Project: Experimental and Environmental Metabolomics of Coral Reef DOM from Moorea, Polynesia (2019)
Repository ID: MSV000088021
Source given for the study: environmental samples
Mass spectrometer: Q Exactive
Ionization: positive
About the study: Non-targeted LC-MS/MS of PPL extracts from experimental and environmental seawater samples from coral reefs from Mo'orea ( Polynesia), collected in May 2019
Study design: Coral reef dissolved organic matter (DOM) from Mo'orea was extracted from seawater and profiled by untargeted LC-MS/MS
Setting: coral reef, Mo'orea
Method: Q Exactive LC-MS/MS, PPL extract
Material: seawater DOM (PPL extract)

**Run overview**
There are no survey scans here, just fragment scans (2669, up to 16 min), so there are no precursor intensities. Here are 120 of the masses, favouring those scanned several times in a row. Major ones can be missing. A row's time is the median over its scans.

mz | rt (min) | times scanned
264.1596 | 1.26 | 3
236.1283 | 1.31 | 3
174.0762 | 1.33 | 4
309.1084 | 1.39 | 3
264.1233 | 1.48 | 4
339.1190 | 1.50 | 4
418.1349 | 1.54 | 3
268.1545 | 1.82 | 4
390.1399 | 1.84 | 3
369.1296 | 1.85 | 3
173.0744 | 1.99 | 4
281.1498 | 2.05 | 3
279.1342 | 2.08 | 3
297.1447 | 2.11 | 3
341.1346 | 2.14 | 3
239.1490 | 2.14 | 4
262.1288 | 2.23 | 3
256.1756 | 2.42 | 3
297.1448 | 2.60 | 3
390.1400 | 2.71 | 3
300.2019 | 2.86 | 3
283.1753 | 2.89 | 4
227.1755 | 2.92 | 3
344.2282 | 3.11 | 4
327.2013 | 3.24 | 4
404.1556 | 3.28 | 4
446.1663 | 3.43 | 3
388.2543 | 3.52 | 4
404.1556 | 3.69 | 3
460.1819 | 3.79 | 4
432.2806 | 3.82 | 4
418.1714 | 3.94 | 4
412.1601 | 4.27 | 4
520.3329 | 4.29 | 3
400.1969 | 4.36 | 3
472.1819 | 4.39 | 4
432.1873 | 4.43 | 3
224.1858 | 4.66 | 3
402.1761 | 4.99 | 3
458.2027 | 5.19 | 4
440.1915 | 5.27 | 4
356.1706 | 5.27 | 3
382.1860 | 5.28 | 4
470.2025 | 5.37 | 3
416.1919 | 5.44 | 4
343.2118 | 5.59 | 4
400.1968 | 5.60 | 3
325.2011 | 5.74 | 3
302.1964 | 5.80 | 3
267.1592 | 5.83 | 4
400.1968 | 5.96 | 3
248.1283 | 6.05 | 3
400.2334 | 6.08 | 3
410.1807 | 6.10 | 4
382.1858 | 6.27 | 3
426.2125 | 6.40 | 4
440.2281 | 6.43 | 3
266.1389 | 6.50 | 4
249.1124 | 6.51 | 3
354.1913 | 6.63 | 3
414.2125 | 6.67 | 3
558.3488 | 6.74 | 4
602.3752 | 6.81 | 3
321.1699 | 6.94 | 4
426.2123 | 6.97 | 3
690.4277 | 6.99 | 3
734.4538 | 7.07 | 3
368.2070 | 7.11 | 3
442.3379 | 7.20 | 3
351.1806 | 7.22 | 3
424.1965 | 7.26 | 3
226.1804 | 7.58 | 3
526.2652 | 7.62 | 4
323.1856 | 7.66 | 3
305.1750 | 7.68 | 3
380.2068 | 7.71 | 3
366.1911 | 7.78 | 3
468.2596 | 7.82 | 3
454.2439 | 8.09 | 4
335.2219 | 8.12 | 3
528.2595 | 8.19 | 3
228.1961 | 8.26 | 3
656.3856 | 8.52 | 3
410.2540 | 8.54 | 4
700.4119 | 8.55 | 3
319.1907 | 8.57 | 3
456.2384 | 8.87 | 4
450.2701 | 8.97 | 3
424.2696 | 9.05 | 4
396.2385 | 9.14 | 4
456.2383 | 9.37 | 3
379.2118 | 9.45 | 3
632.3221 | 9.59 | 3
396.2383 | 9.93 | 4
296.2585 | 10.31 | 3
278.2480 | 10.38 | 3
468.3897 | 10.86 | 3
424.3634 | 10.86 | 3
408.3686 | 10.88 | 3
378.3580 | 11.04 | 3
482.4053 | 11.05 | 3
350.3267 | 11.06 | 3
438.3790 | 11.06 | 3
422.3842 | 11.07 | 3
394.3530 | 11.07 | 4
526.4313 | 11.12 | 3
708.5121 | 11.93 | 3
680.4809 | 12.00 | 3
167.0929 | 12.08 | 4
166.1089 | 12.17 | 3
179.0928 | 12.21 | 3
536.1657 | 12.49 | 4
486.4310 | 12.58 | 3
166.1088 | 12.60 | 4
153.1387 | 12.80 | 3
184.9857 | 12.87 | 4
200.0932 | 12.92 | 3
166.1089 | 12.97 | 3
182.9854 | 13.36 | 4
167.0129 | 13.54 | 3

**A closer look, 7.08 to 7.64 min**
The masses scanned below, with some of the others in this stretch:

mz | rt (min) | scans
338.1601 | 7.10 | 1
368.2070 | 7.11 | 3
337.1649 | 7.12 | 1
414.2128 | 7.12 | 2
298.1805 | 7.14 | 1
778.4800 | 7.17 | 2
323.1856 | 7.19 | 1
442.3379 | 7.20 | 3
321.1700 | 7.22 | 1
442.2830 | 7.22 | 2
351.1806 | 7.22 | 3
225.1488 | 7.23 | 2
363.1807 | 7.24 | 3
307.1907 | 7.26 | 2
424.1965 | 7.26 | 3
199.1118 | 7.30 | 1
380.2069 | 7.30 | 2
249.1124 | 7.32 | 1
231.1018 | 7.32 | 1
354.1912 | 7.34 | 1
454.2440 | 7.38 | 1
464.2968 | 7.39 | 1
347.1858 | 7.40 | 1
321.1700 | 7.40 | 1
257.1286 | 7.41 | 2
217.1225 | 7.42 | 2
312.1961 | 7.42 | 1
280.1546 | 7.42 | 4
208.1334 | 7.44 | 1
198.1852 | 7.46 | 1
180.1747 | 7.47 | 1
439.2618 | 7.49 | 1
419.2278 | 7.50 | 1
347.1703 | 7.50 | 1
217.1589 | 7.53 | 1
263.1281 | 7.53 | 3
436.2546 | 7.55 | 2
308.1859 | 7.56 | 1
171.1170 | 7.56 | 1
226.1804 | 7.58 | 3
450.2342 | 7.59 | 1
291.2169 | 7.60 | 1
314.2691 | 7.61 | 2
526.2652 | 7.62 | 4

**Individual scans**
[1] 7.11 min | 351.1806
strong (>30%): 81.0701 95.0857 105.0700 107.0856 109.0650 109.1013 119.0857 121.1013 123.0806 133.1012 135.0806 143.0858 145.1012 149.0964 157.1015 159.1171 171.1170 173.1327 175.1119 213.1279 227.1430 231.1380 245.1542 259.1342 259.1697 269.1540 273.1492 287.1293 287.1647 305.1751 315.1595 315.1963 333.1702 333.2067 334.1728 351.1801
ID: The ion is C19H27O6+.
Annotated peaks: 351.1801 C19H27O6+ (precursor); 333.1702 C19H25O5+ (loss of H2O); 315.1595 C19H23O4+ (loss of 2 H2O); 305.1751 C18H25O4+ (loss of CH2O2); 287.1647 C18H23O3+ (loss of CH2O2 + H2O); 273.1492 C17H21O3+ (loss of C2H6O3); 269.1540 C18H21O2+; 259.1697 C17H23O2+ (loss of C2H4O4); 245.1542 C16H21O2+ (loss of C3H6O4); 231.1380 C15H19O2+ (loss of C4H8O4); 227.1430 C16H19O+ (loss of C3H8O5); 213.1279 C15H17O+ (loss of C4H10O5); 175.1119 C12H15O+ (loss of C7H12O5); 173.1327 C13H17+ (loss of C6H10O6); 171.1170 C13H15+ (loss of C6H12O6); 159.1171 C12H15+ (loss of C7H12O6); 157.1015 C12H13+ (loss of C7H14O6); 149.0964 C10H13O+; 145.1012 C11H13+; 143.0858 C11H11+; 135.0806 C9H11O+; 133.1012 C10H13+; 123.0806 C8H11O+; 121.1013 C9H13+; 119.0857 C9H11+; 109.1013 C8H13+; 109.0650 C7H9O+; 107.0856 C8H11+; 105.0700 C8H9+; 95.0857 C7H11+; 81.0701 C6H9+

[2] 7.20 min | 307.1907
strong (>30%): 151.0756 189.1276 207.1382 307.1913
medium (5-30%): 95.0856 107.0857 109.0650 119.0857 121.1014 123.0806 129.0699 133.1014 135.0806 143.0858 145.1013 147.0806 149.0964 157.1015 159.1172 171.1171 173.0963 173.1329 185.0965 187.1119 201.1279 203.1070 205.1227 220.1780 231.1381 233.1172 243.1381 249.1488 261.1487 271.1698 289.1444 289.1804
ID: The ion is C18H27O4+.
Annotated peaks: 307.1913 C18H27O4+ (precursor); 289.1804 C18H25O3+ (loss of H2O); 271.1698 C18H23O2+ (loss of 2 H2O); 261.1487 C16H21O3+ (loss of C2H6O); 249.1488 C15H21O3+ (loss of C3H6O); 243.1381 C16H19O2+; 233.1172 C14H17O3+ (loss of C4H10O); 231.1381 C15H19O2+ (loss of C3H8O2); 207.1382 C13H19O2+ (loss of C5H8O2); 205.1227 C13H17O2+ (loss of C5H10O2); 203.1070 C13H15O2+ (loss of C5H12O2); 201.1279 C14H17O+ (loss of C4H10O3); 189.1276 C13H17O+ (loss of C5H10O3); 187.1119 C13H15O+ (loss of C5H12O3); 173.1329 C13H17+ (loss of C5H10O4); 173.0963 C12H13O+ (loss of C6H14O3); 171.1171 C13H15+ (loss of C5H12O4); 159.1172 C12H15+ (loss of C6H12O4); 157.1015 C12H13+ (loss of C6H14O4); 151.0756 C9H11O2+ (loss of C9H16O2); 149.0964 C10H13O+ (loss of C8H14O3); 147.0806 C10H11O+ (loss of C8H16O3); 145.1013 C11H13+ (loss of C7H14O4); 143.0858 C11H11+ (loss of C7H16O4); 135.0806 C9H11O+ (loss of C9H16O3); 133.1014 C10H13+ (loss of C8H14O4); 129.0699 C10H9+ (loss of C8H18O4); 123.0806 C8H11O+ (loss of C10H16O3); 121.1014 C9H13+ (loss of C9H14O4); 119.0857 C9H11+ (loss of C9H16O4); 109.0650 C7H9O+ (loss of C11H18O3); 107.0857 C8H11+; 95.0856 C7H11+

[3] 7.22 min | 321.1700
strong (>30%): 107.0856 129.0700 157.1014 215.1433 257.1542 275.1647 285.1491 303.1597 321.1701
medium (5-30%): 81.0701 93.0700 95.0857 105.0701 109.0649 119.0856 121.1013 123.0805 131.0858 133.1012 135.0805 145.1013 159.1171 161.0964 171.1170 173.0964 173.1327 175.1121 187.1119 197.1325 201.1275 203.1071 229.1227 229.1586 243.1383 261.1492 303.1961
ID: Likely formula C18H24O5 ([M+H]+, ion C18H25O5+).
Annotated peaks: 321.1701 C18H25O5+ (precursor); 303.1597 C18H23O4+ (loss of H2O); 285.1491 C18H21O3+ (loss of 2 H2O); 275.1647 C17H23O3+ (loss of CH2O2); 261.1492 C16H21O3+ (loss of C2H4O2); 257.1542 C17H21O2+ (loss of CH2O2 + H2O); 243.1383 C16H19O2+ (loss of C2H6O3); 229.1586 C16H21O+ (loss of C2H4O4); 229.1227 C15H17O2+ (loss of C3H8O3); 215.1433 C15H19O+ (loss of C3H6O4); 203.1071 C13H15O2+ (loss of C5H10O3); 201.1275 C14H17O+ (loss of C4H8O4); 197.1325 C15H17+ (loss of C3H8O5); 187.1119 C13H15O+ (loss of C5H10O4); 175.1121 C12H15O+ (loss of C6H10O4); 173.1327 C13H17+ (loss of C5H8O5); 173.0964 C12H13O+ (loss of C6H12O4); 171.1170 C13H15+ (loss of C5H10O5); 161.0964 C11H13O+ (loss of C7H12O4); 159.1171 C12H15+ (loss of C6H10O5); 157.1014 C12H13+ (loss of C6H12O5); 145.1013 C11H13+ (loss of C7H12O5); 135.0805 C9H11O+ (loss of C9H14O4); 133.1012 C10H13+ (loss of C8H12O5); 131.0858 C10H11+ (loss of C8H14O5); 129.0700 C10H9+ (loss of C8H16O5); 123.0805 C8H11O+ (loss of C10H14O4); 121.1013 C9H13+; 119.0856 C9H11+; 109.0649 C7H9O+; 107.0856 C8H11+; 105.0701 C8H9+; 95.0857 C7H11+; 93.0700 C7H9+; 81.0701 C6H9+

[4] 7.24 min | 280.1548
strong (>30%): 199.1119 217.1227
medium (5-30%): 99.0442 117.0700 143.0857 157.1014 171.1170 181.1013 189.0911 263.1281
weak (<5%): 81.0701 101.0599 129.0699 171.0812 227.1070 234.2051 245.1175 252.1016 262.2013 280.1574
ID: The ion is C15H22NO4+.
Annotated peaks: 280.1574 C15H22NO4+ (precursor); 263.1281 C15H19O4+ (loss of NH3); 217.1227 C14H17O2+ (loss of CH5NO2); 199.1119 C14H15O+; 189.0911 C12H13O2+ (loss of C3H9NO2); 181.1013 C14H13+; 171.1170 C13H15+ (loss of C2H7NO4); 157.1014 C12H13+ (loss of C3H9NO4); 143.0857 C11H11+ (loss of C4H11NO4); 117.0700 C9H9+ (loss of C6H13NO4); 99.0442 C5H7O2+ (loss of C10H15NO2)

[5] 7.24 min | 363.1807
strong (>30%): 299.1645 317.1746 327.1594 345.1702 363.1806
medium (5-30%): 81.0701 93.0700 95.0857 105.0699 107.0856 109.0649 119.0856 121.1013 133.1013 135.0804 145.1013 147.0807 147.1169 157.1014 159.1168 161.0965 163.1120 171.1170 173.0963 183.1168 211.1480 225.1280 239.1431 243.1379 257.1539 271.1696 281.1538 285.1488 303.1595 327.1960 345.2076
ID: The ion is C20H27O6+.
Annotated peaks: 363.1806 C20H27O6+ (precursor); 345.1702 C20H25O5+ (loss of H2O); 327.1594 C20H23O4+ (loss of 2 H2O); 317.1746 C19H25O4+ (loss of CH2O2); 303.1595 C18H23O4+ (loss of C2H4O2); 299.1645 C19H23O3+ (loss of CH2O2 + H2O); 285.1488 C18H21O3+ (loss of C2H6O3); 281.1538 C19H21O2+; 271.1696 C18H23O2+ (loss of C2H4O4); 257.1539 C17H21O2+ (loss of C3H6O4); 243.1379 C16H19O2+ (loss of C4H8O4); 239.1431 C17H19O+ (loss of C3H8O5); 225.1280 C16H17O+ (loss of C4H10O5); 211.1480 C16H19+ (loss of C4H8O6); 183.1168 C14H15+ (loss of C6H12O6); 173.0963 C12H13O+ (loss of C8H14O5); 171.1170 C13H15+ (loss of C7H12O6); 163.1120 C11H15O+; 161.0965 C11H13O+; 159.1168 C12H15+; 157.1014 C12H13+; 147.1169 C11H15+; 147.0807 C10H11O+; 145.1013 C11H13+; 135.0804 C9H11O+; 133.1013 C10H13+; 121.1013 C9H13+; 119.0856 C9H11+; 109.0649 C7H9O+; 107.0856 C8H11+; 105.0699 C8H9+; 95.0857 C7H11+; 93.0700 C7H9+; 81.0701 C6H9+

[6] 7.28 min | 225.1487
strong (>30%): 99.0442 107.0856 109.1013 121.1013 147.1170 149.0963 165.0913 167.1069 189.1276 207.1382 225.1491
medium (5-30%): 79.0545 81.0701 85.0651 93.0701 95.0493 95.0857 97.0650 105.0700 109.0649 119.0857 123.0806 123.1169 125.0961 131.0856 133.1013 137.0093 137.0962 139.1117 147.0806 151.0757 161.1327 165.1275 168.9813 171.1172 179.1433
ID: Likely formula C13H20O3 ([M+H]+, ion C13H21O3+).
Annotated peaks: 225.1491 C13H21O3+ (precursor); 207.1382 C13H19O2+ (loss of H2O); 189.1276 C13H17O+ (loss of 2 H2O); 179.1433 C12H19O+ (loss of CH2O2); 171.1172 C13H15+ (loss of 3 H2O); 167.1069 C10H15O2+ (loss of C3H6O); 165.1275 C11H17O+ (loss of C2H4O2); 165.0913 C10H13O2+ (loss of C3H8O); 161.1327 C12H17+ (loss of CH2O2 + H2O); 151.0757 C9H11O2+ (loss of C4H10O); 149.0963 C10H13O+ (loss of C3H8O2); 147.1170 C11H15+ (loss of C2H6O3); 147.0806 C10H11O+; 139.1117 C9H15O+ (loss of C4H6O2); 137.0962 C9H13O+ (loss of C4H8O2); 133.1013 C10H13+ (loss of C3H8O3); 131.0856 C10H11+; 125.0961 C8H13O+ (loss of C5H8O2); 123.1169 C9H15+ (loss of C4H6O3); 123.0806 C8H11O+ (loss of C5H10O2); 121.1013 C9H13+ (loss of C4H8O3); 119.0857 C9H11+ (loss of C4H10O3); 109.1013 C8H13+ (loss of C5H8O3); 109.0649 C7H9O+ (loss of C6H12O2); 107.0856 C8H11+ (loss of C5H10O3); 105.0700 C8H9+ (loss of C5H12O3); 99.0442 C5H7O2+ (loss of C8H14O); 97.0650 C6H9O+ (loss of C7H12O2); 95.0857 C7H11+ (loss of C6H10O3); 95.0493 C6H7O+ (loss of C7H14O2); 93.0701 C7H9+ (loss of C6H12O3); 85.0651 C5H9O+ (loss of C8H12O2); 81.0701 C6H9+ (loss of C7H12O3); 79.0545 C6H7+ (loss of C7H14O3)

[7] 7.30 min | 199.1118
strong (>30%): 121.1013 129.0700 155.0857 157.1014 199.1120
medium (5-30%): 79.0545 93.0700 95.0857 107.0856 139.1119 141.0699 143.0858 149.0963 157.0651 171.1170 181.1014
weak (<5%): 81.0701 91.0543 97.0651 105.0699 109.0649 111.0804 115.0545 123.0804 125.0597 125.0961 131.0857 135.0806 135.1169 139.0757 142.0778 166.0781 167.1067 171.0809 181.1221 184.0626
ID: The ion is C14H15O+.
Annotated peaks: 199.1120 C14H15O+ (precursor); 181.1014 C14H13+ (loss of H2O); 171.1170 C13H15+ (loss of CO); 171.0809 C12H11O+ (loss of C2H4); 157.1014 C12H13+ (loss of C2H2O); 157.0651 C11H9O+ (loss of C3H6); 155.0857 C12H11+ (loss of C2H4O); 149.0963 C10H13O+ (loss of C4H2); 143.0858 C11H11+ (loss of C3H4O); 141.0699 C11H9+ (loss of C3H6O); 135.0806 C9H11O+ (loss of C5H4); 131.0857 C10H11+ (loss of C4H4O); 129.0700 C10H9+ (loss of C4H6O); 123.0804 C8H11O+ (loss of C6H4); 115.0545 C9H7+ (loss of C5H8O); 111.0804 C7H11O+ (loss of C7H4); 109.0649 C7H9O+ (loss of C7H6); 107.0856 C8H11+ (loss of C6H4O); 105.0699 C8H9+ (loss of C6H6O); 97.0651 C6H9O+ (loss of C8H6); 95.0857 C7H11+ (loss of C7H4O); 93.0700 C7H9+ (loss of C7H6O); 91.0543 C7H7+ (loss of C7H8O); 81.0701 C6H9+ (loss of C8H6O); 79.0545 C6H7+ (loss of C8H8O)

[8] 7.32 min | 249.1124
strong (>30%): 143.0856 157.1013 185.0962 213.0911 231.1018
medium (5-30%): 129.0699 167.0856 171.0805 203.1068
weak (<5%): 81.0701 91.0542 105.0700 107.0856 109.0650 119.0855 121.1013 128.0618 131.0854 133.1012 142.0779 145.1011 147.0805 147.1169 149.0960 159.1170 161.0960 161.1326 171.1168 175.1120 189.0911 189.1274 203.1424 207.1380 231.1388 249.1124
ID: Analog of Lactucin (C=C1C(=O)OC2C3C(CO)=CC(=O)C3=C(C)CC(O)C12); mass difference -27.9949, -CO. Formula C14H16O4, [M+H]+. The link is tentative.
Annotated peaks: 249.1124 C14H17O4+ (precursor); 231.1018 C14H15O3+ (loss of H2O); 213.0911 C14H13O2+ (loss of 2 H2O); 203.1068 C13H15O2+ (loss of CH2O2); 185.0962 C13H13O+ (loss of CH2O2 + H2O); 175.1120 C12H15O+ (loss of C2H2O3); 171.0805 C12H11O+ (loss of C2H6O3); 167.0856 C13H11+; 159.1170 C12H15+ (loss of C2H2O4); 157.1013 C12H13+ (loss of C2H4O4); 147.0805 C10H11O+ (loss of C4H6O3); 143.0856 C11H11+ (loss of C3H6O4); 131.0854 C10H11+ (loss of C4H6O4); 129.0699 C10H9+ (loss of C4H8O4); 119.0855 C9H11+ (loss of C5H6O4)

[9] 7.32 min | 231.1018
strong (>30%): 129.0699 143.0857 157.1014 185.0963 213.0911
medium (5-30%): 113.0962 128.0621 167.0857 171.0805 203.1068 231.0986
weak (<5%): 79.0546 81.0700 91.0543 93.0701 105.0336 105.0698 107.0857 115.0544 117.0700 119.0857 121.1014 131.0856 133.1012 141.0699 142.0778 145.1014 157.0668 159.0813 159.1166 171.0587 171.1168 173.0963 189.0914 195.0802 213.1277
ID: Elutes with scan 8, and the two masses fit one molecule, C14H16O4, as [M+H]+ there and [M+H-H2O]+ here. The ion is then C14H15O3+.
Annotated peaks: 213.0911 C14H13O2+ (loss of H2O); 203.1068 C13H15O2+ (loss of CO); 185.0963 C13H13O+ (loss of CH2O2); 171.0805 C12H11O+ (loss of C2H4O2); 167.0857 C13H11+ (loss of CH2O2 + H2O); 157.1014 C12H13+ (loss of C2H2O3); 143.0857 C11H11+ (loss of C3H4O3); 129.0699 C10H9+ (loss of C4H6O3)

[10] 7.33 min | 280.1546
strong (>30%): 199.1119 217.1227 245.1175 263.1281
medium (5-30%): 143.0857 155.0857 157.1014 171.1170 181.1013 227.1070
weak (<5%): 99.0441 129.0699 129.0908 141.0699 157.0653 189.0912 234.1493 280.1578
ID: Likely formula C15H18O4 ([M+NH4]+, ion C15H22NO4+). Class: Prenol lipids.
Annotated peaks: 280.1578 C15H22NO4+ (precursor); 263.1281 C15H19O4+ (loss of NH3); 245.1175 C15H17O3+ (loss of H2O + NH3); 227.1070 C15H15O2+ (loss of 2 H2O + NH3); 217.1227 C14H17O2+ (loss of CH5NO2); 199.1119 C14H15O+; 189.0912 C12H13O2+ (loss of C3H9NO2); 181.1013 C14H13+; 171.1170 C13H15+ (loss of C2H7NO4); 157.1014 C12H13+ (loss of C3H9NO4); 155.0857 C12H11+; 143.0857 C11H11+ (loss of C4H11NO4)

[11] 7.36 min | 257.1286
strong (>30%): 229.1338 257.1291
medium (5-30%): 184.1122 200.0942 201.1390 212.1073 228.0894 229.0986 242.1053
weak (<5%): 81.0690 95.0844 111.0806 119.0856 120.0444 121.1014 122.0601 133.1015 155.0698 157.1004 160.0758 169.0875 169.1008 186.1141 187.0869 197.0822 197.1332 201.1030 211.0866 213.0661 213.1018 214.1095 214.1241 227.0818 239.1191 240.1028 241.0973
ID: The ion is C15H17N2O2+.
Annotated peaks: 257.1291 C15H17N2O2+ (precursor); 242.1053 C14H14N2O2+•; 241.0973 C14H13N2O2+ (loss of CH4); 240.1028 C15H14NO2+ (loss of NH3); 229.1338 C14H17N2O+ (loss of CO); 228.0894 C13H12N2O2+•; 227.0818 C13H11N2O2+ (loss of C2H6); 213.0661 C12H9N2O2+ (loss of C3H8); 212.1073 C14H14NO+ (loss of CH3NO); 201.1390 C13H17N2+ (loss of C2O2); 187.0869 C11H11N2O+ (loss of C4H6O); 184.1122 C13H14N+ (loss of C2H3NO2)

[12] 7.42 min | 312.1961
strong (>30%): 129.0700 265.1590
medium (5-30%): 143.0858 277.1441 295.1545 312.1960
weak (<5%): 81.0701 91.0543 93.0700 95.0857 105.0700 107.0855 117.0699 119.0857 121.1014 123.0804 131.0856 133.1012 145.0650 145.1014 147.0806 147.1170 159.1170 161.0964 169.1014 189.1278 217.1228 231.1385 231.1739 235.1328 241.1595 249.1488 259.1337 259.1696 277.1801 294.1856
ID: The ion is C20H26NO2+.
Annotated peaks: 312.1960 C20H26NO2+ (precursor); 265.1590 C19H21O+ (loss of CH5NO); 259.1696 C17H23O2+ (loss of C3H3N); 145.0650 C10H9O+ (loss of C10H17NO); 143.0858 C11H11+ (loss of C9H15NO2); 129.0700 C10H9+ (loss of C10H17NO2); 105.0700 C8H9+

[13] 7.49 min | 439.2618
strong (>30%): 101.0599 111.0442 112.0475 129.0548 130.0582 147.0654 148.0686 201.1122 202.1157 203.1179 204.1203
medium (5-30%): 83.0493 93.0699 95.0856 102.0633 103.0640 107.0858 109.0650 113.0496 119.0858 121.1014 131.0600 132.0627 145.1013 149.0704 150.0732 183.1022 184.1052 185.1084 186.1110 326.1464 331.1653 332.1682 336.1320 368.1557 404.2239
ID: Neutral losses: H2O + NH3 to 404.2239. Fragments with one fitting formula: 147.0654 C6H11O4+, 145.1013 C11H13+, 129.0548 C6H9O3+, 121.1014 C9H13+, 119.0858 C9H11+, 111.0442 C6H7O2+, 109.0650 C7H9O+, 107.0858 C8H11+, 101.0599 C5H9O2+, 95.0856 C7H11+, 93.0699 C7H9+, 83.0493 C5H7O+.

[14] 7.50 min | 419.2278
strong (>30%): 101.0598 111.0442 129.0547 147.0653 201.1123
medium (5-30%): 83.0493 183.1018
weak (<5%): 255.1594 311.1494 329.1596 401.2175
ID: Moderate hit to (AA-BD)2 linear, C(CCC(=O)OCCCCOC(=O)CCCCC(=O)OCCCCO)CC(=O)O; C20H34O9 as [M+H]+. The formula is firmer than the structure.
Annotated peaks: 401.2175 C20H33O8+ (loss of H2O); 329.1596 C16H25O7+ (loss of C4H10O2); 255.1594 C14H23O4+ (loss of C6H12O5); 201.1123 C10H17O4+; 183.1018 C10H15O3+; 147.0653 C6H11O4+; 129.0547 C6H9O3+; 111.0442 C6H7O2+; 101.0598 C5H9O2+; 83.0493 C5H7O+

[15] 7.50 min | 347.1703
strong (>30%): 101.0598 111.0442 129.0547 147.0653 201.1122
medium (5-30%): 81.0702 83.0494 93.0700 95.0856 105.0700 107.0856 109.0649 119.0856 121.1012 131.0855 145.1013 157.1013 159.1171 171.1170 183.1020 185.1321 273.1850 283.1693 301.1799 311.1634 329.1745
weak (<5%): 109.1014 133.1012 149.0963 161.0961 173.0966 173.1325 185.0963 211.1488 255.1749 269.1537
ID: Likely formula C16H26O8 ([M+H]+, ion C16H27O8+).
Annotated peaks: 201.1122 C10H17O4+ (loss of C6H10O4); 185.1321 C14H17+; 185.0963 C13H13O+; 183.1020 C10H15O3+ (loss of C6H12O5); 173.1325 C13H17+; 173.0966 C12H13O+; 171.1170 C13H15+; 161.0961 C11H13O+; 159.1171 C12H15+; 157.1013 C12H13+; 149.0963 C10H13O+ (loss of C6H14O7); 147.0653 C6H11O4+; 145.1013 C11H13+; 133.1012 C10H13+; 131.0855 C10H11+; 129.0547 C6H9O3+; 121.1012 C9H13+; 119.0856 C9H11+; 111.0442 C6H7O2+; 109.1014 C8H13+; 109.0649 C7H9O+; 107.0856 C8H11+; 105.0700 C8H9+; 101.0598 C5H9O2+; 95.0856 C7H11+; 93.0700 C7H9+; 83.0494 C5H7O+; 81.0702 C6H9+
Possible structures for C16H26O8 [M+H]+ (probability): 6-[4-(5-carboxypentanoyloxy)butoxy]-6-oxohexanoic acid, O=C(O)CCCCC(=O)OCCCCOC(=O)CCCCC(=O)O: 0.40; 6-[3-(5-carboxypentanoyloxy)butoxy]-6-oxohexanoic acid, CC(CCOC(=O)CCCCC(=O)O)OC(=O)CCCCC(=O)O: 0.15; CC(COC(=O)CCCCC(=O)O)COC(=O)CCCCC(=O)O: 0.05; something else: 0.40

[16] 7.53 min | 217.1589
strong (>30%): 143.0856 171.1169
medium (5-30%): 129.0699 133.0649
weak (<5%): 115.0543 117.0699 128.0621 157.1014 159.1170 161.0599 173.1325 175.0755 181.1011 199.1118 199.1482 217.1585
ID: The ion is C15H21O+.
Annotated peaks: 217.1585 C15H21O+ (precursor); 171.1169 C13H15+ (loss of C2H6O); 143.0856 C11H11+ (loss of C4H10O); 133.0649 C9H9O+ (loss of C6H12); 129.0699 C10H9+ (loss of C5H12O)

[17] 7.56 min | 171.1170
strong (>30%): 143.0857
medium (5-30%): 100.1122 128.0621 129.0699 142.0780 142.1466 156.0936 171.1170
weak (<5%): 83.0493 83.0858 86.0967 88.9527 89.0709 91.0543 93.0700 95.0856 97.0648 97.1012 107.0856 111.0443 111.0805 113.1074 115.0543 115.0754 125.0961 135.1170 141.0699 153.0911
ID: The ion is C13H15+.
Annotated peaks: 171.1170 C13H15+ (precursor); 143.0857 C11H11+ (loss of C2H4); 129.0699 C10H9+ (loss of C3H6)

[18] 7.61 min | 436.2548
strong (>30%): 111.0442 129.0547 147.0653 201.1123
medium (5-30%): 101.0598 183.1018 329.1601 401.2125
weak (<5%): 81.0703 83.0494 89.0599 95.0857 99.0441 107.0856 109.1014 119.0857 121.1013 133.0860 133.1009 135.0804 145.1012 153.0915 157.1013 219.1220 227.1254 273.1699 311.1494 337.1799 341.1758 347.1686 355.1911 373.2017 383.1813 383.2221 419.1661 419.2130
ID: Comes out with scan 14, and together they fit one molecule, C20H34O9, as [M+H]+ there and [M+NH4]+ here. [M+NH4]+ of C20H34O9; best candidate, uncertain: (AA-BD)2 linear, O=C(O)CCCCC(=O)OCCCCOC(=O)CCCCC(=O)OCCCCO. Class: Hydroxy acids and derivatives.
Annotated peaks: 201.1123 C10H17O4+; 183.1018 C10H15O3+; 147.0653 C6H11O4+; 129.0547 C6H9O3+; 111.0442 C6H7O2+; 101.0598 C5H9O2+; 83.0494 C5H7O+
Possible structures for C20H34O9 [M+NH4]+ (probability): (AA-BD)2 linear, O=C(O)CCCCC(=O)OCCCCOC(=O)CCCCC(=O)OCCCCO: 0.62; something else: 0.38

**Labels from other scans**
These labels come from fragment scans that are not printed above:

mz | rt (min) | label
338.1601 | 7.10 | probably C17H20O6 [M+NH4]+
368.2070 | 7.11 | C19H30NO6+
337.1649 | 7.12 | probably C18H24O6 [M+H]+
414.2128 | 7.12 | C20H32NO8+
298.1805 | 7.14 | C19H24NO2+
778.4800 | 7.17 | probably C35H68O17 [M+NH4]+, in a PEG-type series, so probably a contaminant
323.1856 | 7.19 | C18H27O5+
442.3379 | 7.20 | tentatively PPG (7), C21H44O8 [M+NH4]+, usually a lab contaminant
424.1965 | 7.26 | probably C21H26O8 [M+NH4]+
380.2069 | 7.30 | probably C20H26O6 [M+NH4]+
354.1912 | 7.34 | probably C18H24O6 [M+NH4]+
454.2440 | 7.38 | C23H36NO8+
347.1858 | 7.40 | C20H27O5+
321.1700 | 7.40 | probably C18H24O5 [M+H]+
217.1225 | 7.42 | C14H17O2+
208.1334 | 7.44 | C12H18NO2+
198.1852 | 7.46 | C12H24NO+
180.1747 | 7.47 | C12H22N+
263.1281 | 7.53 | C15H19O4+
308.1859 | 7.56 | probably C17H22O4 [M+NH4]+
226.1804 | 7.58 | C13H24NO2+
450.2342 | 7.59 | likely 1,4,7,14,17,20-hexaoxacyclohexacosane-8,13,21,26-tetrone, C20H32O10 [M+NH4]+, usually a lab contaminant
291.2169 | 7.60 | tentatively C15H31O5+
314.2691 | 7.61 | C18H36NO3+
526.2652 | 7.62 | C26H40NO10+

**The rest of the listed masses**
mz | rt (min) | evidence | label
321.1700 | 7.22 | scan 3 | probably C18H24O5 [M+H]+
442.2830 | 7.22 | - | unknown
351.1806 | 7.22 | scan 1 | C19H27O6+
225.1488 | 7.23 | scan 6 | probably C13H20O3 [M+H]+
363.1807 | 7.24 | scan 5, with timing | probably [M+H]+ of the molecule that gives 380.2069 (C20H26O6)
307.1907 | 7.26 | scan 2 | C18H27O4+
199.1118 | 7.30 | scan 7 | C14H15O+
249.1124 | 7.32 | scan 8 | probably C14H16O4 [M+H]+
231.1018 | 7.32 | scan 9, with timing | probably [M+H-H2O]+ of the molecule that gives 249.1124 (C14H16O4)
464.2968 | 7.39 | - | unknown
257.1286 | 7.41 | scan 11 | C15H17N2O2+
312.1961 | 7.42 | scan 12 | C20H26NO2+
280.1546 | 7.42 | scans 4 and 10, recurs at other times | probably C15H18O4 [M+NH4]+ (perhaps background, or a peak's tail)
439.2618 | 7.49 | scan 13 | unknown
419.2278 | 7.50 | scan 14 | tentatively (AA-BD)2 linear or an isomer, C20H34O9 [M+H]+, usually a lab contaminant
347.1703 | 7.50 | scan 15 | probably C16H26O8 [M+H]+
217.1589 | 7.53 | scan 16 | C15H21O+
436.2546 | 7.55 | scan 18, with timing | probably [M+NH4]+ of the molecule that gives 419.2278 (tentatively (AA-BD)2 linear or an isomer), usually a lab contaminant
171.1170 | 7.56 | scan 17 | C13H15+

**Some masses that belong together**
- At 7.30 min, 2 masses probably come from one molecule, C20H26O6: 380.2069 [M+NH4]+ and 363.1807 [M+H]+.
- At 7.32 min, 2 masses probably come from one molecule, C14H16O4: 249.1124 [M+H]+ and 231.1018 [M+H-H2O]+.
- At 7.50 min, 2 masses probably come from one molecule, tentatively (AA-BD)2 linear or an isomer (C20H34O9), usually a lab contaminant: 419.2278 [M+H]+ and 436.2546 [M+NH4]+.